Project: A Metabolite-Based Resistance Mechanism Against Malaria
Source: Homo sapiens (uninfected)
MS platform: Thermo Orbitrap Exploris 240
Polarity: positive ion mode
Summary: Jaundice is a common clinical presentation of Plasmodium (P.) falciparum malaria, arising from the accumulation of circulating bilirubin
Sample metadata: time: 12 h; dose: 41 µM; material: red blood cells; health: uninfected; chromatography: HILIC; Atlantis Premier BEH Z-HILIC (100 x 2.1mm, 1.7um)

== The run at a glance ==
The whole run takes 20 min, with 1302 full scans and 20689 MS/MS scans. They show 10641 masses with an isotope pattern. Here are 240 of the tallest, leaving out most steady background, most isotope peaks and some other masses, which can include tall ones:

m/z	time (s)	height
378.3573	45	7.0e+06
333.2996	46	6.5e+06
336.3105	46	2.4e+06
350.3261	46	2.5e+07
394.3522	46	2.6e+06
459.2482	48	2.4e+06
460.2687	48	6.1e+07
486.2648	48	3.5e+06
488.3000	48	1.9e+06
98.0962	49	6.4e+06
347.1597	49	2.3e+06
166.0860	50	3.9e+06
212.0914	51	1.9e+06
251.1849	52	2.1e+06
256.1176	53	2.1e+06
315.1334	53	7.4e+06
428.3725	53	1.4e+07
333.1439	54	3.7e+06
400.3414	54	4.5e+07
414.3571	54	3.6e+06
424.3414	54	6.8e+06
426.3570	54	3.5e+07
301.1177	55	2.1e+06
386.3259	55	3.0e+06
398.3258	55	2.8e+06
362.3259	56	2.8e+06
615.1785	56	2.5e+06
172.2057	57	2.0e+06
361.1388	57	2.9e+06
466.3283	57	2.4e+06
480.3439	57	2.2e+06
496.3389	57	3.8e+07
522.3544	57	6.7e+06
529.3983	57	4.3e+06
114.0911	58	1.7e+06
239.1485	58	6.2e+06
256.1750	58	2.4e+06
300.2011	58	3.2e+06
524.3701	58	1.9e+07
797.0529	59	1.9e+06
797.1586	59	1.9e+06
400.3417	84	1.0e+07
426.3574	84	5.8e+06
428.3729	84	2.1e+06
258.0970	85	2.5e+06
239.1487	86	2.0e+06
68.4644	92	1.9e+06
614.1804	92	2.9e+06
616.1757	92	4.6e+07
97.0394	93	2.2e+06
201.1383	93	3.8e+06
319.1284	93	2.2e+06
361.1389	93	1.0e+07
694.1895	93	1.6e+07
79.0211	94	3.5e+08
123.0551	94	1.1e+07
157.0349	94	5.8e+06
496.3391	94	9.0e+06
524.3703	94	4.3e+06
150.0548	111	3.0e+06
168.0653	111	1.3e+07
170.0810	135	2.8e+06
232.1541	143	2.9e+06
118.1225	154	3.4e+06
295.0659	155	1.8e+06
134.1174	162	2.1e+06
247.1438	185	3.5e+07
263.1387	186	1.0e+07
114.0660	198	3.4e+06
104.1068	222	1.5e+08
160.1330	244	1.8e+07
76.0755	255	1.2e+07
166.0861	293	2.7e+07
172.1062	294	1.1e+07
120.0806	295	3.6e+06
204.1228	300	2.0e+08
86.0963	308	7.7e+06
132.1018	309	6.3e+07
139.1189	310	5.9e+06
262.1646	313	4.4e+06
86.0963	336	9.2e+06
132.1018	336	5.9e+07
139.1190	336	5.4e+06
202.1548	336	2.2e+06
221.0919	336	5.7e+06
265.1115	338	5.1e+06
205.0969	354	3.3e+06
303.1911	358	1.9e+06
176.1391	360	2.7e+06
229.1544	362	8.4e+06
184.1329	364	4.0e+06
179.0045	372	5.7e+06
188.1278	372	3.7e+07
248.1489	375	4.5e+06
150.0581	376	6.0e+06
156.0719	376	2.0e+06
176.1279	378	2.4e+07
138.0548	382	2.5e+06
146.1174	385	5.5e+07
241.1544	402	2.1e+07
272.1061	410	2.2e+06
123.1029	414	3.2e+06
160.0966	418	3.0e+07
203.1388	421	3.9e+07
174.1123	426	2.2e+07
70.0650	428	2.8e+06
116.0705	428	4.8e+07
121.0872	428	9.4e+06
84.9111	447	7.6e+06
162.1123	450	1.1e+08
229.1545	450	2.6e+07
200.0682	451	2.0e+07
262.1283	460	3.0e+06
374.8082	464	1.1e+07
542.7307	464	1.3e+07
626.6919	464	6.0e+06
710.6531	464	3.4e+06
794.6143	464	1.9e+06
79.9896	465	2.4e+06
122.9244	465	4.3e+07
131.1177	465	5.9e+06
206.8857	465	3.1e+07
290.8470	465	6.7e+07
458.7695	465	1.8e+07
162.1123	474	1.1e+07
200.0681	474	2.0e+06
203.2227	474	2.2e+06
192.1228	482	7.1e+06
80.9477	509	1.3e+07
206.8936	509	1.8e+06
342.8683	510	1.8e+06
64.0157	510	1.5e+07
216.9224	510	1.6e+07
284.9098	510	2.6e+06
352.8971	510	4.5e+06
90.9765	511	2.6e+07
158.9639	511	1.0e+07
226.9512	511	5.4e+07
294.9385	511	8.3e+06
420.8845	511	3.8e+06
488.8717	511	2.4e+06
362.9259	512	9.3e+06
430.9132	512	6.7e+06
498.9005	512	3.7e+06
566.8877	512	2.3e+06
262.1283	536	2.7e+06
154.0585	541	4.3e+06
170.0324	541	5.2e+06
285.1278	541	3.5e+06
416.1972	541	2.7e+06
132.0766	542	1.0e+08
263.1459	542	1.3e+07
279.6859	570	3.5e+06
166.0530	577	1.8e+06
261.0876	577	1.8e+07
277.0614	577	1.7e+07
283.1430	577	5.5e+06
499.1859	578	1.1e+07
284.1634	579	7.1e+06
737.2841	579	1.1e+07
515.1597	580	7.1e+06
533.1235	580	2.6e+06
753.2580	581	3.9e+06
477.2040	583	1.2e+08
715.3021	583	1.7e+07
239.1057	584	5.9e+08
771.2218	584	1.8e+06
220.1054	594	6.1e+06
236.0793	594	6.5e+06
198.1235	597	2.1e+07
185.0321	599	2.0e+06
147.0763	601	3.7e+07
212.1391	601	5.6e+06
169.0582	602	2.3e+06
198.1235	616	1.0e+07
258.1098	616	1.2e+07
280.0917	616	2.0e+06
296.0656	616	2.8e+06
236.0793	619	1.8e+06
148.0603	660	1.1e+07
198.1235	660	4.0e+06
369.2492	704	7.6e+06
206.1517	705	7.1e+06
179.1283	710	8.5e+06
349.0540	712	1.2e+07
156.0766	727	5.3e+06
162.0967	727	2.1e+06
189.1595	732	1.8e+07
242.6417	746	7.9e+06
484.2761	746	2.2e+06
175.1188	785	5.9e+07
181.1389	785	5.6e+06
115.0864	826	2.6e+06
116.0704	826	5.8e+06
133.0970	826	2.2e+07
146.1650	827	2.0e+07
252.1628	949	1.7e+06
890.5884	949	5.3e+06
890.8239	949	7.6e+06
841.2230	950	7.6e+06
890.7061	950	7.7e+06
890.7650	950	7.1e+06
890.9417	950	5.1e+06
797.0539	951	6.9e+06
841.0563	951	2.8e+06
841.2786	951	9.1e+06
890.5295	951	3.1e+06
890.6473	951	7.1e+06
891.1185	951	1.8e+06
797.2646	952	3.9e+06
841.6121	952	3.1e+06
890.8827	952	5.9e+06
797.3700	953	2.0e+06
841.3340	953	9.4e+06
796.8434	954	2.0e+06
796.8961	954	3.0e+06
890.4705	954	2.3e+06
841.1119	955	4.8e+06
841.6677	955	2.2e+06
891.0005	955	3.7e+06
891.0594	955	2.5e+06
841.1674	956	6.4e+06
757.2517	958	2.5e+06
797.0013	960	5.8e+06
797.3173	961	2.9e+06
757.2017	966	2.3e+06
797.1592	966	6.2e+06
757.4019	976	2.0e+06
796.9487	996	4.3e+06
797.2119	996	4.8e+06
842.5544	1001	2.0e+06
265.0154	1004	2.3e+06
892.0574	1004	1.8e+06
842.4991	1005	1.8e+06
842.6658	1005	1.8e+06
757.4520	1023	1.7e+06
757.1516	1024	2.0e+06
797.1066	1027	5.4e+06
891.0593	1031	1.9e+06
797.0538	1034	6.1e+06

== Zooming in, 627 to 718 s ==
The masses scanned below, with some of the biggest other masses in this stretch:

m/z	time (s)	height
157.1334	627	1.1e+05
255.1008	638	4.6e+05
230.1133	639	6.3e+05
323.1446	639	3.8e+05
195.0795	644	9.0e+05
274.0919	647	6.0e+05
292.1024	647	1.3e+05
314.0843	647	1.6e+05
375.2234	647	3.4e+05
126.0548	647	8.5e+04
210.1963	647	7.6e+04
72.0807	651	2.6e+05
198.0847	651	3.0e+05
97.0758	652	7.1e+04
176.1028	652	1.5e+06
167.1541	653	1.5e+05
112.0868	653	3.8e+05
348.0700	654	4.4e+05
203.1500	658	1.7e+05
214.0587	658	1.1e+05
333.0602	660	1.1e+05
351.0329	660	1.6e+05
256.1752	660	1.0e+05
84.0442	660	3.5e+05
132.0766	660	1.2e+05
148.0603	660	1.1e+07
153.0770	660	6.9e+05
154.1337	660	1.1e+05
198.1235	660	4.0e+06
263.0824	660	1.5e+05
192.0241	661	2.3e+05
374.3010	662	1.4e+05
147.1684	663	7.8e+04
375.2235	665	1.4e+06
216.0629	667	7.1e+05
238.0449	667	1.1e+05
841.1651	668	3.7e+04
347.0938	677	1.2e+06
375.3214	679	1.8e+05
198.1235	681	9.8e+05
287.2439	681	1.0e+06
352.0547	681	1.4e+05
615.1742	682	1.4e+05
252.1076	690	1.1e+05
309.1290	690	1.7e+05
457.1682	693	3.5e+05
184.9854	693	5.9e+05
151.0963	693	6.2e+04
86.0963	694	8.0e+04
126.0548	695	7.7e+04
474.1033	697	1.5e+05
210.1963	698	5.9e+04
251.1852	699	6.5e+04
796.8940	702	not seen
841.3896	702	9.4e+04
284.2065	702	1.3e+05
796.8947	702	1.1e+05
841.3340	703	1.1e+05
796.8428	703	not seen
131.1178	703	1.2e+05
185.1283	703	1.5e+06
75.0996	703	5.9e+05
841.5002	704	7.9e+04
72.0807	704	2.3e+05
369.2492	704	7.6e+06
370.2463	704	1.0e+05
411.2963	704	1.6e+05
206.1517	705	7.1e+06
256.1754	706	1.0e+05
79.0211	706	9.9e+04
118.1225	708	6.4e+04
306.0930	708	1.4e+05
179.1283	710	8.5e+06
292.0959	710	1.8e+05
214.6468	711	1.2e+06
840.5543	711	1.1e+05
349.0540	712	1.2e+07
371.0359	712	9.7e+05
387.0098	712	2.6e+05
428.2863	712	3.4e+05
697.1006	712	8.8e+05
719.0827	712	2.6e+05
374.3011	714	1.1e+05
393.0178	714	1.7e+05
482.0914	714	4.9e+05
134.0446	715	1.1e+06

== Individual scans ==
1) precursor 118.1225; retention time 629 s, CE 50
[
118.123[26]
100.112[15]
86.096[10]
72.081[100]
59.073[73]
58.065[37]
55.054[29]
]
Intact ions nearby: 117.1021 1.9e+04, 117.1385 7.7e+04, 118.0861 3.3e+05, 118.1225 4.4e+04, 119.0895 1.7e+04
Ion formula C6H16NO+; adduct and structure open. (p = 1.00).
Ranked candidates for C6H16NO [M]+: 0.10 2-methylcholine, CC(O)C[N+](C)(C)C; 0.90 something else
Annotated peaks: 118.123 C6H16NO+ precursor; 100.112 C6H14N+ loss of H2O; 86.096 C5H12N+ loss of CH4O; 72.081 C4H10N+ loss of C2H6O; 58.065 C3H8N+ loss of C3H8O; 55.054 C4H7+

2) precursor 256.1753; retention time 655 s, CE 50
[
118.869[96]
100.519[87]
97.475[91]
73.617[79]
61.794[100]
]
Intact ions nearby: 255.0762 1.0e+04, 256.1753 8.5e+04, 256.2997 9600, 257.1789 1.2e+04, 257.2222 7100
Ion formula C10H26NO6+; adduct and structure open. Another ion of the same compound would help confirm this. Much of the strong signal is not assigned to this ion.

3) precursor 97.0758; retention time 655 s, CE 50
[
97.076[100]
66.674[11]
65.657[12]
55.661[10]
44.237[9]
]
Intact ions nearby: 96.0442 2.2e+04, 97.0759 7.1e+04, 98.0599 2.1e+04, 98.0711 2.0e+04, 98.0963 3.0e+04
Ion formula C5H9N2+; adduct and structure open. A better scan would help confirm this.

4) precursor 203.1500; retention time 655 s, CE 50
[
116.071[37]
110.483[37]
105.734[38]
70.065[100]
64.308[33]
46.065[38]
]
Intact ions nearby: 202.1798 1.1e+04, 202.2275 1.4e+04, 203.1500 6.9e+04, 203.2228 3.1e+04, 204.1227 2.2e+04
Ion formula C8H19N4O2+; adduct and structure open. (p = 1.00).
Ranked candidates for C8H18N4O2 [M+H]+: 0.13 Arginine ethyl ester, CCOC(=O)C(N)CCCNC(=N)N; 0.10 Symmetric dimethylarginine, CN=C(NC)NCCCC(N)C(=O)O; 0.05 N,N-dimethylarginine, [H]N=C(NCCCC(N)C(=O)O)N(C)C; 0.72 something else
Annotated peaks: 116.071 C5H10NO2+ loss of C3H9N3; 70.065 C4H8N+; 46.065 C2H8N+

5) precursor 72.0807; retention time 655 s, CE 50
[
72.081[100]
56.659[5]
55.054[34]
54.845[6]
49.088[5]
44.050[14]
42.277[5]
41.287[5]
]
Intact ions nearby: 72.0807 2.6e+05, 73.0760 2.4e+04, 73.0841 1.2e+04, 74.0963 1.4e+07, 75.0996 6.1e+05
C4H10N+; most likely C4H9N as [M+H]+. No structure assigned. (p = 0.88).
Ranked candidates: 0.22 Pyrrolidine, C1CCNC1 as [M+H]+; 0.03 1-aminobutan-2-ol, CCC(O)CN as [M+H-H2O]+; 0.75 something else
Annotated peaks: 72.081 C4H10N+ precursor; 55.054 C4H7+ loss of NH3; 44.050 C2H6N+ loss of C2H4

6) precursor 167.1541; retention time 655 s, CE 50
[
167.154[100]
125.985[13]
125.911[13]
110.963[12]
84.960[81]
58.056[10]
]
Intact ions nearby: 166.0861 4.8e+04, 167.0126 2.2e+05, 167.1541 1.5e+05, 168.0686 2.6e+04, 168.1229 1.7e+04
Ion formula probably C10H19N2+. Much of the strong signal is not assigned to this ion. The spectrum may be mixed.

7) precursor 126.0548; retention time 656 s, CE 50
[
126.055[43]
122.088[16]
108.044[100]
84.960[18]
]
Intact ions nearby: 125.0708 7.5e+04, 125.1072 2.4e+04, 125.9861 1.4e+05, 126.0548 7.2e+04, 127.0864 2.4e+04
C6H8NO2+; most likely C6H7NO2 as [M+H]+. No structure assigned. (p = 0.78) The spectrum may be mixed.
Annotated peaks: 126.055 C6H8NO2+ precursor; 108.044 C6H6NO+ loss of H2O

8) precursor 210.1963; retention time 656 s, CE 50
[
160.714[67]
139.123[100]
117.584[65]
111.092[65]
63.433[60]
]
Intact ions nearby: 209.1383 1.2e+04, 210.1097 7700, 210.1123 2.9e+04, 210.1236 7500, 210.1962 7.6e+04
Ion formula C12H24N3+; adduct and structure open. Much of the strong signal is not assigned to this ion.

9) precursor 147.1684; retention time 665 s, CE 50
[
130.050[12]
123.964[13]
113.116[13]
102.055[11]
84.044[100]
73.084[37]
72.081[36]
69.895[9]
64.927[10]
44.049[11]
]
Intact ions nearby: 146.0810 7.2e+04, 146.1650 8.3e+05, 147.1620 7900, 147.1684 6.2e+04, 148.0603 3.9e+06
Ion formula C7H20N3+; adduct and structure open. What was isolated is the M+1 isotope of that ion. The spectrum may be mixed.

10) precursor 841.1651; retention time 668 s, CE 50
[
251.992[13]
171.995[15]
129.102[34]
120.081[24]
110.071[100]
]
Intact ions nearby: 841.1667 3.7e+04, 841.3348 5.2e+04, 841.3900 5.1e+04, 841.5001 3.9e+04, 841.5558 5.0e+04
Small ions: 129.102 C6H13N2O+, 120.081 C8H10N+, 110.071 C5H8N3+. The spectrum may be mixed.

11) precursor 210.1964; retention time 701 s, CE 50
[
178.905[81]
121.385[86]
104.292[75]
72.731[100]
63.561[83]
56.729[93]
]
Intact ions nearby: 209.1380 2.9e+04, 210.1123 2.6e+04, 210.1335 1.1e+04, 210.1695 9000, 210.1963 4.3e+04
Ion formula probably C12H24N3+. A better scan would help confirm this. Much of the strong signal is not assigned to this ion. The spectrum may be mixed.

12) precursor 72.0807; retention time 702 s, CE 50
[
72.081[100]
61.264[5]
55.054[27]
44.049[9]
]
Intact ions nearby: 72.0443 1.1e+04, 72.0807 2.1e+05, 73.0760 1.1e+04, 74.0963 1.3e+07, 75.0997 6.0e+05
C4H10N+; most likely C4H9N as [M+H]+. No structure assigned. (p = 0.88).
Ranked candidates: 0.22 Pyrrolidine, C1CCNC1 as [M+H]+; 0.03 1-aminobutan-2-ol, CCC(O)CN as [M+H-H2O]+; 0.75 something else
Annotated peaks: 72.081 C4H10N+ precursor; 55.054 C4H7+ loss of NH3; 44.049 C2H6N+ loss of C2H4

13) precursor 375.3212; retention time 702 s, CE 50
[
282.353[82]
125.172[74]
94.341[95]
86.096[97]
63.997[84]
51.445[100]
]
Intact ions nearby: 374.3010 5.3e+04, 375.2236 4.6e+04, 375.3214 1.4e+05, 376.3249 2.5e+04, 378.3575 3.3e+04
Ion formula probably C20H43N2O4+. Much of the strong signal is not assigned to this ion.

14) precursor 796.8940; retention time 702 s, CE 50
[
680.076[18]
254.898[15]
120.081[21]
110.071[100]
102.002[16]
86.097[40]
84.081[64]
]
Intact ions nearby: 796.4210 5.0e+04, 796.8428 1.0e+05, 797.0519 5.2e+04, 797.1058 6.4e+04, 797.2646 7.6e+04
Small ions: 110.071 C5H8N3+, 86.097 C5H12N+, 84.081 C5H10N+.

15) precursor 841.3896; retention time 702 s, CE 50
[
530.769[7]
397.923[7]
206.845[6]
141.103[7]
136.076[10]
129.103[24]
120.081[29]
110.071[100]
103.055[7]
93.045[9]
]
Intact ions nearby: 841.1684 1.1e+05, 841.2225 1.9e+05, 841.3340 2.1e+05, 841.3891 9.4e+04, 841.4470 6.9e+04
Small ions: 141.103 C7H13N2O+, 136.076 C8H10NO+, 129.103 C6H13N2O+, 110.071 C5H8N3+, 93.045 C5H5N2+. The spectrum may be mixed.

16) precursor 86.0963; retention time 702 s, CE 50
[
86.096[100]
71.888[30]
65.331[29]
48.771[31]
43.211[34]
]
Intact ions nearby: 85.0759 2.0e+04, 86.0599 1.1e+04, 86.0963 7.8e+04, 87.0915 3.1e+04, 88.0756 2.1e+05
Ion formula C5H12N+; adduct and structure open. A better scan would help confirm this.

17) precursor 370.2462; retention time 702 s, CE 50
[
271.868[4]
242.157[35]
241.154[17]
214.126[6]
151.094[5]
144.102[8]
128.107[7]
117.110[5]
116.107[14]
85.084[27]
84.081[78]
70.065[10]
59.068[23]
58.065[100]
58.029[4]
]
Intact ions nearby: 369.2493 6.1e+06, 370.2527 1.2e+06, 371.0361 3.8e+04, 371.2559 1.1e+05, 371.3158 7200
Small ions: 144.102 C7H14NO2+, 128.107 C7H14NO+, 116.107 C6H14NO+, 84.081 C5H10N+, 70.065 C4H8N+, 58.065 C3H8N+. The spectrum may be mixed.

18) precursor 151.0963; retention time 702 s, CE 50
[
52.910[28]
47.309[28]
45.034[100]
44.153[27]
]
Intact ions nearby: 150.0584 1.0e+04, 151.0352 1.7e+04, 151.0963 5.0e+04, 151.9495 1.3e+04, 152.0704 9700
C6H15O4+; most likely C6H14O4 as [M+H]+. No structure assigned. A better scan would help confirm this. (p = 0.71).
Ranked candidates for C6H14O4 [M+H]+: 0.31 Triethylene glycol, OCCOCCOCCO; 0.03 2,4-dimethoxybutane-1,3-diol, COCC(O)C(CO)OC; 0.66 something else
Annotated peaks: 45.034 C2H5O+

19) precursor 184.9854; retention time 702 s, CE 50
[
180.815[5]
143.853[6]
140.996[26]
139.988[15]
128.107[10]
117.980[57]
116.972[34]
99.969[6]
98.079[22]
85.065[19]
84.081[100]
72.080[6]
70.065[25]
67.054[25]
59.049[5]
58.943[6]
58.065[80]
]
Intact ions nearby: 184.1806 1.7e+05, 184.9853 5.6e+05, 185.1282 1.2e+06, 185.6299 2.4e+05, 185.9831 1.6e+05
Likely inorganic or metal-containing ion. A better scan would help confirm this. (p = 0.78) The spectrum may be mixed.

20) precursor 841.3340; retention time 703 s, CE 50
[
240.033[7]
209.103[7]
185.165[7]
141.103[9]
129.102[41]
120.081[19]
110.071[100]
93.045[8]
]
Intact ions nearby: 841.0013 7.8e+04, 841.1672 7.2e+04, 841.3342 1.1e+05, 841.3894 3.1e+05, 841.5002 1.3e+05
Small ions: 141.103 C7H13N2O+, 129.102 C6H13N2O+, 110.071 C5H8N3+, 93.045 C5H5N2+. The spectrum may be mixed.

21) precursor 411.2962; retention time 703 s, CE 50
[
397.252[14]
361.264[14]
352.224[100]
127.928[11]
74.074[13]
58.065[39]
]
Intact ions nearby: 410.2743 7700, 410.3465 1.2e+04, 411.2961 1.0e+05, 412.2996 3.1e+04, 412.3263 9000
Ion formula C21H39N4O4+; adduct and structure open. A better scan would help confirm this. (p = 0.97).
Annotated peaks: 352.224 C18H30N3O4+ loss of C3H9N; 58.065 C3H8N+

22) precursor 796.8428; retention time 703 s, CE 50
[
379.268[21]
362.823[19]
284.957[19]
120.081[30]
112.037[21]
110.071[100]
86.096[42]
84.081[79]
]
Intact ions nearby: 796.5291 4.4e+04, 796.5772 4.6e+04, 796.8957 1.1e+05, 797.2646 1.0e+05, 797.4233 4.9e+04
Small ions: 120.081 C8H10N+, 110.071 C5H8N3+, 86.096 C5H12N+, 84.081 C5H10N+.

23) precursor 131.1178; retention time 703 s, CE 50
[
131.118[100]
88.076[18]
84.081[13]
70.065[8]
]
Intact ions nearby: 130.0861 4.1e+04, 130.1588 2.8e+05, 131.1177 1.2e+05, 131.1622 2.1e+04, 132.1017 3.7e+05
C6H15N2O+; most likely C6H14N2O as [M+H]+. No structure assigned. (p = 0.87).
Ranked candidates for C6H14N2O [M+H]+: 0.15 1-Piperazineethanol, OCCN1CCNCC1; 0.85 something else
Annotated peaks: 131.118 C6H15N2O+ precursor; 88.076 C4H10NO+ loss of C2H5N; 84.081 C5H10N+ loss of CH5NO; 70.065 C4H8N+ loss of C2H7NO

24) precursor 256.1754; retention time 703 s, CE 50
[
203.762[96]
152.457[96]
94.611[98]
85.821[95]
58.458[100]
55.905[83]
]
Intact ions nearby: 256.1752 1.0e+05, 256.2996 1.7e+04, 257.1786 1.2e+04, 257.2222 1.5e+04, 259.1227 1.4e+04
Ion formula probably C10H26NO6+. Another ion of the same compound would help confirm this. Much of the strong signal is not assigned to this ion.

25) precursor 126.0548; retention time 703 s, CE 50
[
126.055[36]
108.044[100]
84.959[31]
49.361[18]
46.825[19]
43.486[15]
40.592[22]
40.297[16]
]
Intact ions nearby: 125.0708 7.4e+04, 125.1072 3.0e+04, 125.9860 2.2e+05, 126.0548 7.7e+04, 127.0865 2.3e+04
C6H8NO2+; most likely C6H7NO2 as [M+H]+. No structure assigned. The spectrum may be mixed.

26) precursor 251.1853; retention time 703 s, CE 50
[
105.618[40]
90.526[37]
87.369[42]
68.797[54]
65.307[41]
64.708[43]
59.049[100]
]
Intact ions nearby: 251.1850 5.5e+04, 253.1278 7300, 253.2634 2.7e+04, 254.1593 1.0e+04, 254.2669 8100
Ion formula probably C12H27O5+. A better scan would help confirm this. Much of the strong signal is not assigned to this ion.

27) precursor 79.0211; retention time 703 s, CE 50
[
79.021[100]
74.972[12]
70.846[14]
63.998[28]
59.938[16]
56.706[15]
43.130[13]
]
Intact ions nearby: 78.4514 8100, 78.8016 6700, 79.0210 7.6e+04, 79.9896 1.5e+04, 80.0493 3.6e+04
C2H7OS+; most likely C2H6OS as [M+H]+. No structure assigned.

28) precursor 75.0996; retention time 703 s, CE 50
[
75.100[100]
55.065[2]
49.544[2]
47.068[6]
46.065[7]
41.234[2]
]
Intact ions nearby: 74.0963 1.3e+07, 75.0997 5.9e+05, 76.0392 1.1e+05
Ion formula C4H12N+; adduct and structure open. What was isolated is the M+1 isotope of that ion.

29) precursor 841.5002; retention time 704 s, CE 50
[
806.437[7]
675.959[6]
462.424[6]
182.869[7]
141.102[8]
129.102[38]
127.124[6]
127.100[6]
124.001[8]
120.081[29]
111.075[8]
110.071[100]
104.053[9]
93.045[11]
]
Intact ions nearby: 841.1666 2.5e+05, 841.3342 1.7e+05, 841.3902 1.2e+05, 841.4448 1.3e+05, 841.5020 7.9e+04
Small ions: 141.102 C7H13N2O+, 129.102 C6H13N2O+, 120.081 C8H10N+, 110.071 C5H8N3+, 93.045 C5H5N2+. The spectrum may be mixed.

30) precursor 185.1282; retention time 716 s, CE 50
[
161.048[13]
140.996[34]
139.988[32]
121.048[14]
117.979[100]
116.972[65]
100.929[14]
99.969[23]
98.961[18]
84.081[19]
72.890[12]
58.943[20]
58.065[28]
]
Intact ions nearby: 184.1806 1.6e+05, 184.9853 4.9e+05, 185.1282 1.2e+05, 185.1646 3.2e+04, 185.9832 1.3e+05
Ion formula C9H17N2O2+; adduct and structure open. A better scan would help confirm this. Much of the strong signal is not assigned to this ion. The spectrum may be mixed.

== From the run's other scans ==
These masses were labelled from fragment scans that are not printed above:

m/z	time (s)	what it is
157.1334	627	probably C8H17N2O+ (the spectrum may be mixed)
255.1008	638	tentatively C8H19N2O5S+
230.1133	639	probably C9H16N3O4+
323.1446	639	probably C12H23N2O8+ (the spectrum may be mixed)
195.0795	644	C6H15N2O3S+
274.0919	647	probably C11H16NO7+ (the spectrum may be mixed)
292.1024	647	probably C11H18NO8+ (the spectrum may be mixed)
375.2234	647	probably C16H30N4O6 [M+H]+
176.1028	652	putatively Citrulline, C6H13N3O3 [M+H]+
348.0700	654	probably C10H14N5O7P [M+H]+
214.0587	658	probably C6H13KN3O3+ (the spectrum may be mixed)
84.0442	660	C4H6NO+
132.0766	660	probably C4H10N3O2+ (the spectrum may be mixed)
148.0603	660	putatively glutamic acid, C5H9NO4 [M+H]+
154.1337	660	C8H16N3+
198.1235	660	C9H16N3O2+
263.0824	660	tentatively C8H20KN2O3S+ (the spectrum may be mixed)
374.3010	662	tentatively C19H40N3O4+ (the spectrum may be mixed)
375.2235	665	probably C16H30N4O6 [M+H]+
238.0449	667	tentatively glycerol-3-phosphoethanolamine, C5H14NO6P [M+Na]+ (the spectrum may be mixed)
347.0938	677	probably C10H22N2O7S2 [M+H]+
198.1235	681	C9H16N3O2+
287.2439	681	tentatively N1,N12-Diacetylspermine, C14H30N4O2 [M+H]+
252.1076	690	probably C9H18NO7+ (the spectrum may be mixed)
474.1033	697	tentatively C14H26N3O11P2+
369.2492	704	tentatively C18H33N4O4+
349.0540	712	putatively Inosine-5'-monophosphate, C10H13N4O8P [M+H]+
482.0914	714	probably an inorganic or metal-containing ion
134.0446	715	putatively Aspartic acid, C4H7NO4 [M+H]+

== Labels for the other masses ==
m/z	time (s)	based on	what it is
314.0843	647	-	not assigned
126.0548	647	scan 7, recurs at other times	probably C6H7NO2 [M+H]+ (the spectrum may be mixed) (perhaps background, or a peak's tail)
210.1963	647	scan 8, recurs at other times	probably C12H24N3+ (the spectrum may be mixed) (perhaps background, or a peak's tail)
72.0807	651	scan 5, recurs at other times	probably C4H9N [M+H]+ (perhaps background, or a peak's tail)
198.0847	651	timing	probably [M+Na]+ of the molecule that gives 176.1028 (putatively Citrulline)
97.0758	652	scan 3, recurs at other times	probably C5H9N2+ (perhaps background, or a peak's tail)
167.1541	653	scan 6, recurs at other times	tentatively C10H19N2+ (the spectrum may be mixed) (perhaps background, or a peak's tail)
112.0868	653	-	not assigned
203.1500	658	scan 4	C8H19N4O2+
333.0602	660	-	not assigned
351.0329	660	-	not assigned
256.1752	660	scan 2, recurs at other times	probably C10H26NO6+ (the spectrum may be mixed) (perhaps background, or a peak's tail)
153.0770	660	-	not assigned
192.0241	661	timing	probably [M+2Na-H]+ of the molecule that gives 148.0603 (putatively glutamic acid)
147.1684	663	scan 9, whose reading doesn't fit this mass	not assigned
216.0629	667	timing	probably [M+H]+ of the molecule that gives 238.0449 (tentatively glycerol-3-phosphoethanolamine)
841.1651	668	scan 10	not assigned
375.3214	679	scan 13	tentatively C20H43N2O4+ (the spectrum may be mixed)
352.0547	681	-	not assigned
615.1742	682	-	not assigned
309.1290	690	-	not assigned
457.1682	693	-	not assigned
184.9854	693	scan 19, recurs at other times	probably an inorganic or metal-containing ion (perhaps background, or a peak's tail)
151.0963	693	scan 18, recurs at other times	probably C6H14O4 [M+H]+ (perhaps background, or a peak's tail)
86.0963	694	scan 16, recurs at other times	probably C5H12N+ (perhaps background, or a peak's tail)
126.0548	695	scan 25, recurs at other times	probably C6H7NO2 [M+H]+ (the spectrum may be mixed) (perhaps background, or a peak's tail)
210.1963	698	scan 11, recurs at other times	tentatively C12H24N3+ (the spectrum may be mixed) (perhaps background, or a peak's tail)
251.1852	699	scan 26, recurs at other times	tentatively C12H27O5+ (the spectrum may be mixed) (perhaps background, or a peak's tail)
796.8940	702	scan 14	not assigned
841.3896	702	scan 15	not assigned
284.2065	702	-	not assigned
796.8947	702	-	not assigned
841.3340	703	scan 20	not assigned
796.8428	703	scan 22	not assigned
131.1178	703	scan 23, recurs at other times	probably C6H14N2O [M+H]+ (perhaps background, or a peak's tail)
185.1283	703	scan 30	probably C9H17N2O2+ (the spectrum may be mixed)
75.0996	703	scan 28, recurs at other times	perhaps an isotope peak of C4H12N+ (perhaps background, or a peak's tail)
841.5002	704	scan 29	not assigned
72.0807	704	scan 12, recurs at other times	probably C4H9N [M+H]+ (perhaps background, or a peak's tail)
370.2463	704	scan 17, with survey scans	probably an isotope peak of 369.2492
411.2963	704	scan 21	probably C21H39N4O4+
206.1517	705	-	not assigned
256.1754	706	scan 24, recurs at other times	tentatively C10H26NO6+ (the spectrum may be mixed) (perhaps background, or a peak's tail)
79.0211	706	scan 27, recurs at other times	probably C2H6OS [M+H]+ (perhaps background, or a peak's tail)
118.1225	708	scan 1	C6H16NO+
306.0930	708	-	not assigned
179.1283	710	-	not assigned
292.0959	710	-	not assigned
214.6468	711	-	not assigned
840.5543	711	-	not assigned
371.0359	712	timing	probably [M+Na]+ of the molecule that gives 349.0540 (putatively Inosine-5'-monophosphate)
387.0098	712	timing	probably [M+K]+ of the molecule that gives 349.0540 (putatively Inosine-5'-monophosphate)
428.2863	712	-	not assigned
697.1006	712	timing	probably [2M+H]+ of the molecule that gives 349.0540 (putatively Inosine-5'-monophosphate)
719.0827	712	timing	probably [2M+Na]+ of the molecule that gives 349.0540 (putatively Inosine-5'-monophosphate)
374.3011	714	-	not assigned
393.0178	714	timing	probably [M+2Na-H]+ of the molecule that gives 349.0540 (putatively Inosine-5'-monophosphate)

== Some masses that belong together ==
- At 652 s, 2 masses probably come from one molecule, putatively Citrulline (C6H13N3O3): 176.1028 [M+H]+ and 198.0847 [M+Na]+.
- At 660 s, 2 masses probably come from one molecule, putatively glutamic acid (C5H9NO4): 148.0603 [M+H]+ and 192.0241 [M+2Na-H]+.
- At 667 s, 2 masses probably come from one molecule, tentatively glycerol-3-phosphoethanolamine (C5H14NO6P): 238.0449 [M+Na]+ and 216.0629 [M+H]+.
- At 712 s, 6 masses probably come from one molecule, putatively Inosine-5'-monophosphate (C10H13N4O8P): 349.0540 [M+H]+, 371.0359 [M+Na]+, 387.0098 [M+K]+, 393.0178 [M+2Na-H]+, 697.1006 [2M+H]+ and 719.0827 [2M+Na]+.